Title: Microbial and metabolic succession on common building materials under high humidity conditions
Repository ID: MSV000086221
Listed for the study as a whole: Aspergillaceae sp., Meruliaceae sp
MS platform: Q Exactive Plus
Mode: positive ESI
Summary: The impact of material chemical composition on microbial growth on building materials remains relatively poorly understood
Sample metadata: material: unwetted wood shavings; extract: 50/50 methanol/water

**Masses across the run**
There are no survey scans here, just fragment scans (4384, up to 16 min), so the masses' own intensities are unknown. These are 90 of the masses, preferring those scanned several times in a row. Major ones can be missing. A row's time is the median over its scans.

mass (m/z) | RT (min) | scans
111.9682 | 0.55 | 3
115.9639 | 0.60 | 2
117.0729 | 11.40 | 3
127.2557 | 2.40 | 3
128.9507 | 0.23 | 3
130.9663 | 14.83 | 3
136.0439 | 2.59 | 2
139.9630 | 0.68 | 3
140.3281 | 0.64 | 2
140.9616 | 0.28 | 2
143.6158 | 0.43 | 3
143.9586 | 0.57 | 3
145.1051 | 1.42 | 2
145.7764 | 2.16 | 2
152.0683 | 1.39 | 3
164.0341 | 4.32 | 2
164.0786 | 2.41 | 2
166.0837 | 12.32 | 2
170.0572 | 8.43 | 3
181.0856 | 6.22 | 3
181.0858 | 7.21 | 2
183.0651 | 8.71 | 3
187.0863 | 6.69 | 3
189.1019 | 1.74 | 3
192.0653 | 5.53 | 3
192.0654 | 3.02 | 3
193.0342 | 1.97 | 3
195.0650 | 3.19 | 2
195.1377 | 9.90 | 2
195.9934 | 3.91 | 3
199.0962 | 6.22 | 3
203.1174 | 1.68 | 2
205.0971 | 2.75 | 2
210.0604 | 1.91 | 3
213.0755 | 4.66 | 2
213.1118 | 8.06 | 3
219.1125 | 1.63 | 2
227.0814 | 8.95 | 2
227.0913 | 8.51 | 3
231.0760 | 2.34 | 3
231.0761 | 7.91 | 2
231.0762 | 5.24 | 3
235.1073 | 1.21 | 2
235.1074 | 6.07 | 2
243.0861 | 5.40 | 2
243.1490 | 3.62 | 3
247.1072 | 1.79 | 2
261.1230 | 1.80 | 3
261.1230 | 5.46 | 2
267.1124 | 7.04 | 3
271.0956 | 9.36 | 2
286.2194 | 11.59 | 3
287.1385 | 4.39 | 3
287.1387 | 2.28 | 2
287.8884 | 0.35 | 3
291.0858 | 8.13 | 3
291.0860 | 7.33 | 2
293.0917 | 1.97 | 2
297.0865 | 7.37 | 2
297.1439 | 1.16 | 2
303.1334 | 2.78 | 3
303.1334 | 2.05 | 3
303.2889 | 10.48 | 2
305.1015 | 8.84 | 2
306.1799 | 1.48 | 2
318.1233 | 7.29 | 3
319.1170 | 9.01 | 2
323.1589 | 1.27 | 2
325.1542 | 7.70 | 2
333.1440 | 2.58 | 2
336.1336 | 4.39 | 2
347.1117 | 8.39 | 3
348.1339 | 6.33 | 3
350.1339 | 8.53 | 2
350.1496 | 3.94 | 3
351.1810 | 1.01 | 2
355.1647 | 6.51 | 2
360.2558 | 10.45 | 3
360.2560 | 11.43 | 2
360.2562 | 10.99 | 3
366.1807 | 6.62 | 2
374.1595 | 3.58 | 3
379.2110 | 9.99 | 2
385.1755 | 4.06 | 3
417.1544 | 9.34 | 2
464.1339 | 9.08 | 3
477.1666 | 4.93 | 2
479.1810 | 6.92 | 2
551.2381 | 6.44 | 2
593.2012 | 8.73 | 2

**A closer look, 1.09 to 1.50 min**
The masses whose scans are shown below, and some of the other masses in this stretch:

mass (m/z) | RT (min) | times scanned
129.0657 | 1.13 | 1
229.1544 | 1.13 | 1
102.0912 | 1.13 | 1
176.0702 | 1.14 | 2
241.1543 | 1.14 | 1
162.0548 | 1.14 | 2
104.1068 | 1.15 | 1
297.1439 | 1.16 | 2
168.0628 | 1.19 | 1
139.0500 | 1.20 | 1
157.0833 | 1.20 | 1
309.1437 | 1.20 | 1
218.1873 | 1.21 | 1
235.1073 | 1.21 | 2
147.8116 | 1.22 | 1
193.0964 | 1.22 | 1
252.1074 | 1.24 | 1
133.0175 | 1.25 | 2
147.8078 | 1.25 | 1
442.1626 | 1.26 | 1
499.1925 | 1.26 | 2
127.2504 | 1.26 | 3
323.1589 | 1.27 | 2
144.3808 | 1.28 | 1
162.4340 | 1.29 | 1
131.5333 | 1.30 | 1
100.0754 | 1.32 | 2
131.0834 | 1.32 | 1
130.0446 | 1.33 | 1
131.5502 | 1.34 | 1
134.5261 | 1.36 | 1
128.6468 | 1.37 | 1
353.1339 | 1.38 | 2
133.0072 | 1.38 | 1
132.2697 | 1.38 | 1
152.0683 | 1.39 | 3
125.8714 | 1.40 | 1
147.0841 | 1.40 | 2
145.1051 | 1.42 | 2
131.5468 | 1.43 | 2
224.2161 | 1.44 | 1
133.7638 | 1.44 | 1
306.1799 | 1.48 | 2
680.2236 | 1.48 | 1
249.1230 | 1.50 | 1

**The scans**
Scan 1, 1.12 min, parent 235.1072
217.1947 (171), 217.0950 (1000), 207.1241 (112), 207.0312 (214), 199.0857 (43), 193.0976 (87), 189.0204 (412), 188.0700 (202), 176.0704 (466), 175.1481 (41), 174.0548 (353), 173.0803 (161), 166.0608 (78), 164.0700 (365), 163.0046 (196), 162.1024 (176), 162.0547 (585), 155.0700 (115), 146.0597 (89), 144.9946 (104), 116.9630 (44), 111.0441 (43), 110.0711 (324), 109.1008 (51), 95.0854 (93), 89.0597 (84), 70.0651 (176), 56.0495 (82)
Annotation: Ion formula probably C12H15N2O3+.

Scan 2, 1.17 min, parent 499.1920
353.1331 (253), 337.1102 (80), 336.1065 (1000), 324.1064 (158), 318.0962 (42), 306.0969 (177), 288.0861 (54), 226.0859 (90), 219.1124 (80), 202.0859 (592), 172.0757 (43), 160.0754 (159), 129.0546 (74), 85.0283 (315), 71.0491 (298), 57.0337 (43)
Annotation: Precursor loses C6H10O4 to 353.1331. Small ions: 129.0546 C6H9O3+, 85.0283 C4H5O2+, 71.0491 C4H7O+. Candidate ion formulas, none certain: C22H31N2O11+ 0.47.

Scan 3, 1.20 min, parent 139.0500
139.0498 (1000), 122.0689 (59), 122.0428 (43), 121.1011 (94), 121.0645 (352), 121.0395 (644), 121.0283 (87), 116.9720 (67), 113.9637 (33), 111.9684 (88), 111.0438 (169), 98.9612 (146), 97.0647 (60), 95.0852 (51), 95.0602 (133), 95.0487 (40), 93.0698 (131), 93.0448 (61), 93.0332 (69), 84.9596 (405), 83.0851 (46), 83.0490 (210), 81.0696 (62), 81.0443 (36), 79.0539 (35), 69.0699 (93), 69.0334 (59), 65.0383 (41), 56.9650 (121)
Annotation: C6H7N2O2+; most likely C6H6N2O2 as [M+H]+. No structure assigned.

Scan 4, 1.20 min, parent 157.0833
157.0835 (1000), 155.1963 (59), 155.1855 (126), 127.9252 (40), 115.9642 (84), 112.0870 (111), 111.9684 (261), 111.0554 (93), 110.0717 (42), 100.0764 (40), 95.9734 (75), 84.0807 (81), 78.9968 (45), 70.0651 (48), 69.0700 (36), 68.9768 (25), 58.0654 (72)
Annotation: Small ions: 111.0554 C5H7N2O+, 84.0807 C5H10N+. Often a marker: 84.0807 (lysine or pipecolate immonium); isomers are possible.

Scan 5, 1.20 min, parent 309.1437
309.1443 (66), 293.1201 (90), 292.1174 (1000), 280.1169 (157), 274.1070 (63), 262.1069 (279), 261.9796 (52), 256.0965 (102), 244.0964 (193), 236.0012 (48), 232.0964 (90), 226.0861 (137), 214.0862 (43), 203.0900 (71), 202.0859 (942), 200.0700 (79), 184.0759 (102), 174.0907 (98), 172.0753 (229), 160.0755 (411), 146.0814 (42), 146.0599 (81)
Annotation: C15H21N2O5+; most likely C15H20N2O5 as [M+H]+. No structure assigned. (p = 0.93).
Peaks:
  m/z 309.1443 precursor
  m/z 292.1174 C15H18NO5+ (NH3 lost)
  m/z 280.1169 C14H18NO5+ (CH3N lost)
  m/z 274.1070 C15H16NO4+ (H2O + NH3 lost)
  m/z 262.1069 C14H16NO4+ (CH5NO lost)
  m/z 256.0965 C15H14NO3+ (2 H2O + NH3 lost)
  m/z 244.0964 C14H14NO3+
  m/z 232.0964 C13H14NO3+ (C2H7NO2 lost)
  m/z 226.0861 C14H12NO2+
  m/z 214.0862 C13H12NO2+
  m/z 202.0859 C12H12NO2+ (C3H9NO3 lost)
  m/z 200.0700 C12H10NO2+
  m/z 184.0759 C12H10NO+
  m/z 174.0907 C11H12NO+ (C4H9NO4 lost)
  m/z 172.0753 C11H10NO+ (C4H11NO4 lost)
  m/z 160.0755 C10H10NO+ (C5H11NO4 lost)
  m/z 146.0814 C6H12NO3+ (C9H9NO2 lost)
  m/z 146.0599 C9H8NO+ (C6H13NO4 lost)

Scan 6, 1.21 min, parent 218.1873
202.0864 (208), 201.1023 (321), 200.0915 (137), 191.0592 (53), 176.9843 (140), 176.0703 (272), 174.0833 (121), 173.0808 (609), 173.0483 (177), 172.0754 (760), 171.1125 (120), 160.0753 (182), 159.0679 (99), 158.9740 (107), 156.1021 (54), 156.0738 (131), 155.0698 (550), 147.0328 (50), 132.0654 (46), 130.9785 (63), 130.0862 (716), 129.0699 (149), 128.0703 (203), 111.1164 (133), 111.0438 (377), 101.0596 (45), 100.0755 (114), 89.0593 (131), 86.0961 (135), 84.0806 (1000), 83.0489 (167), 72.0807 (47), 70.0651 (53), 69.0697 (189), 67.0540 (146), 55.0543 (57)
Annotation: Small ions: 130.0862 C6H12NO2+, 111.1164 C8H15+, 100.0755 C5H10NO+, 89.0593 C4H9O2+, 86.0961 C5H12N+, 84.0806 C5H10N+, 70.0651 C4H8N+, 69.0697 C5H9+, 67.0540 C5H7+, 55.0543 C4H7+. Often a marker: 84.0806 (lysine or pipecolate immonium); isomers are possible.

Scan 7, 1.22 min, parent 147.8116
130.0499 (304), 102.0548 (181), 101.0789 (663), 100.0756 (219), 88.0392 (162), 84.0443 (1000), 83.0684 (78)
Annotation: Unknown.

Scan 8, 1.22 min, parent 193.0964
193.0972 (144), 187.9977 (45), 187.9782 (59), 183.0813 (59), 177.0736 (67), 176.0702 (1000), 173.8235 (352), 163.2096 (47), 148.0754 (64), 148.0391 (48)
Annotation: Ion formula probably C10H13N2O2+. This ion alone may not settle the call. (p = 0.87).
Peaks:
  m/z 193.0972 precursor
  m/z 176.0702 C10H10NO2+ (NH3 lost)
  m/z 148.0754 C9H10NO+ (CH3NO lost)
  m/z 148.0391 C8H6NO2+ (C2H7N lost)

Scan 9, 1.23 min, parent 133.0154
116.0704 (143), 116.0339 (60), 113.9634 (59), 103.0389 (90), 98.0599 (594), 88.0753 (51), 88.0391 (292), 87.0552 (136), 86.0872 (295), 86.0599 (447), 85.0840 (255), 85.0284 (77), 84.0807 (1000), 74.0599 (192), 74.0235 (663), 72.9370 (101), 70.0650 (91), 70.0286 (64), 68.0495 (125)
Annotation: Small ions: 70.0286 C3H4NO+, 68.0495 C4H6N+.

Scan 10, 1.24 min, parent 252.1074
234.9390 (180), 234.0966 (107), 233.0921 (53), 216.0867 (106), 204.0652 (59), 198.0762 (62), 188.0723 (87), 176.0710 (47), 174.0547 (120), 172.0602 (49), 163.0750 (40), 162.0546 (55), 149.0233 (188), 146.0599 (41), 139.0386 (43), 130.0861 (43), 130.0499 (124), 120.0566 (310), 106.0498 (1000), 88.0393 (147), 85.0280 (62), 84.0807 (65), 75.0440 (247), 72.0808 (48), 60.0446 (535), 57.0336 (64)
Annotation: C9H18NO7+; most likely C9H17NO7 as [M+H]+. No structure assigned. (p = 0.99). Class: Carboxylic acids and derivatives.
Structure candidates for C9H17NO7 [M+H]+, most likely first:
  CC1OC(OCC(N)C(=O)O)C(O)C(O)C1O: 15%
  CC1OC(NC(CO)C(=O)O)C(O)C(O)C1O: 9%
  none of these: 76%
Peaks:
  m/z 234.0966 C9H16NO6+ (H2O lost)
  m/z 216.0867 C9H14NO5+ (2 H2O lost)
  m/z 198.0762 C9H12NO4+ (3 H2O lost)
  m/z 172.0602 C7H10NO4+
  m/z 162.0546 C9H8NO2+
  m/z 149.0233 C8H5O3+
  m/z 139.0386 C7H7O3+
  m/z 130.0861 C6H12NO2+ (C3H6O5 lost)
  m/z 130.0499 C5H8NO3+ (C4H10O4 lost)
  m/z 120.0566 C8H8O+•
  m/z 106.0498 C3H8NO3+ (C6H10O4 lost)
  m/z 88.0393 C3H6NO2+ (C6H12O5 lost)
  m/z 85.0280 C4H5O2+ (C5H13NO5 lost)
  m/z 84.0807 C5H10N+ (C4H8O7 lost)
  m/z 75.0440 C3H7O2+ (C6H11NO5 lost)
  m/z 72.0808 C4H10N+ (C5H8O7 lost)
  m/z 60.0446 C2H6NO+ (C7H12O6 lost)
  m/z 57.0336 C3H5O+ (C6H13NO6 lost)

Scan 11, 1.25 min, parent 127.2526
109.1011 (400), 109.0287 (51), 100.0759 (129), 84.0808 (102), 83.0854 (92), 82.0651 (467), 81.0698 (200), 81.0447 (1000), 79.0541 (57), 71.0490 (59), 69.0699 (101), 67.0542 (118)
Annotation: No annotation.

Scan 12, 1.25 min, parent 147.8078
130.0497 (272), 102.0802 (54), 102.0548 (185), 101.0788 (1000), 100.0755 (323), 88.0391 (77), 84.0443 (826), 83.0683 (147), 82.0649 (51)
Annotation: Unknown.

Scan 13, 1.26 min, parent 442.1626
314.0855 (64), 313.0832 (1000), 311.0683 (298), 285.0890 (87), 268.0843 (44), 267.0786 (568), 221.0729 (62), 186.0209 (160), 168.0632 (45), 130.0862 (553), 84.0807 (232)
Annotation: Small ions: 130.0862 C6H12NO2+, 84.0807 C5H10N+. Often a marker: 84.0807 (lysine or pipecolate immonium); isomers are possible. Candidate ion formulas, none certain: C19H28N3O7S+ 0.13.

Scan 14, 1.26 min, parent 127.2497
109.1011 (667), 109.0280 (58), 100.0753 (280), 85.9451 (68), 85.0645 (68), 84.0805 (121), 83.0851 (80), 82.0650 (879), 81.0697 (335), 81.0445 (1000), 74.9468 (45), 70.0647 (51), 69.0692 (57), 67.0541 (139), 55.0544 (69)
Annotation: Unassigned.

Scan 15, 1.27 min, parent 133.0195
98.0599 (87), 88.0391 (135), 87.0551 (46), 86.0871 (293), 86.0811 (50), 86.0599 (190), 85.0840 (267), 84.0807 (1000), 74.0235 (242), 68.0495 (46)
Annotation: Small ions: 88.0391 C3H6NO2+, 74.0235 C2H4NO2+.

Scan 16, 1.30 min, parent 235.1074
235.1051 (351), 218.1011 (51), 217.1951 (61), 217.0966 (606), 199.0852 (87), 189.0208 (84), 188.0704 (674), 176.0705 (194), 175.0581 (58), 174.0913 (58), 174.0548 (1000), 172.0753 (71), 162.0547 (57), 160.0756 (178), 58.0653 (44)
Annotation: C12H15N2O3+; most likely C12H14N2O3 as [M+H]+. No structure assigned. (p = 0.92).
Peaks:
  m/z 235.1051 precursor
  m/z 217.0966 C12H13N2O2+ (H2O lost)
  m/z 188.0704 C11H10NO2+ (CH5NO lost)
  m/z 176.0705 C10H10NO2+ (C2H5NO lost)
  m/z 174.0913 C11H12NO+ (CH3NO2 lost)
  m/z 174.0548 C10H8NO2+ (C2H7NO lost)
  m/z 172.0753 C11H10NO+ (CH5NO2 lost)
  m/z 162.0547 C9H8NO2+ (C3H7NO lost)
  m/z 160.0756 C10H10NO+ (C2H5NO2 lost)
  m/z 58.0653 C3H8N+ (C9H7NO3 lost)

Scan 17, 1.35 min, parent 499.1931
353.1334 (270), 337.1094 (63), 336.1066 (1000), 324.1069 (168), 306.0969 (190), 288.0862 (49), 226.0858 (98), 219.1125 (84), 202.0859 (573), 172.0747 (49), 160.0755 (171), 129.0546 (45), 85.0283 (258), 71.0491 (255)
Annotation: Small ions: 85.0283 C4H5O2+, 71.0491 C4H7O+.

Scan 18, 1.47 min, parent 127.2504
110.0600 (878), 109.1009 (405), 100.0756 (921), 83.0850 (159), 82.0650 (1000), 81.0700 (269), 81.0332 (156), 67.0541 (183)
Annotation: No annotation.

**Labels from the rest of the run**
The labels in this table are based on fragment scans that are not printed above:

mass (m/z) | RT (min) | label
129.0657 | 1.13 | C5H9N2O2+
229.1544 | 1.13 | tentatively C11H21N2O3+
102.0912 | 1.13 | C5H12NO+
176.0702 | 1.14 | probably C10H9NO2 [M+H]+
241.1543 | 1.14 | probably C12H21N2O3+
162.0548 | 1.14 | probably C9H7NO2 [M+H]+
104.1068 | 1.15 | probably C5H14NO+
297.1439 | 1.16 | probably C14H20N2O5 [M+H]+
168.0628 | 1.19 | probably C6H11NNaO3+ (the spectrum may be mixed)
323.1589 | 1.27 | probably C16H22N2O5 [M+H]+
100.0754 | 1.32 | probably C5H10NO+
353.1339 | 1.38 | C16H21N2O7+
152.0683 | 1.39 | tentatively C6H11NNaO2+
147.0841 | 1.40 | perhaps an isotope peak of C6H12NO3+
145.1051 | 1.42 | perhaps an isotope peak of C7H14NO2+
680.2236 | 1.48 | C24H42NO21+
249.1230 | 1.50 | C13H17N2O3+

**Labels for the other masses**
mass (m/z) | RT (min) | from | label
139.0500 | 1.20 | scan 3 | probably C6H6N2O2 [M+H]+
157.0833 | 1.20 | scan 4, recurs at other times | no label (perhaps background, or a peak's tail)
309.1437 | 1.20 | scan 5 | probably C15H20N2O5 [M+H]+
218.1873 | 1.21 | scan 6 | no label
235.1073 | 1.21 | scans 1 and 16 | probably C12H14N2O3 [M+H]+
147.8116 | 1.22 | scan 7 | no label
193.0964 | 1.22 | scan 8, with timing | probably [M+NH4]+ of the molecule that gives 176.0702 (C10H9NO2)
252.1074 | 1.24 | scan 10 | probably C9H17NO7 [M+H]+
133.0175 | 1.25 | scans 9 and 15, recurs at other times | no label (perhaps background, or a peak's tail)
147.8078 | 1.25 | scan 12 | no label
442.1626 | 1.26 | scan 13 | no label
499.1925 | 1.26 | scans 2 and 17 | no label
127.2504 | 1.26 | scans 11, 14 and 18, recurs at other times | no label (perhaps background, or a peak's tail)
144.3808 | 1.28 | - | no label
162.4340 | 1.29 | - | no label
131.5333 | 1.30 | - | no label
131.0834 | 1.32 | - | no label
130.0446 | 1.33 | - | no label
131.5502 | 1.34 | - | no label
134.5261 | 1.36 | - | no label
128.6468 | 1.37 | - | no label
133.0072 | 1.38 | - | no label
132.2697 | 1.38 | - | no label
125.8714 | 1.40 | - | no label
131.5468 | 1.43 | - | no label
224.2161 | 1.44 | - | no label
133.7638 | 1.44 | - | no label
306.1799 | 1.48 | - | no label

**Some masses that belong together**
- At 1.14 min, 2 masses probably come from one molecule, C10H9NO2: 176.0702 [M+H]+ and 193.0964 [M+NH4]+.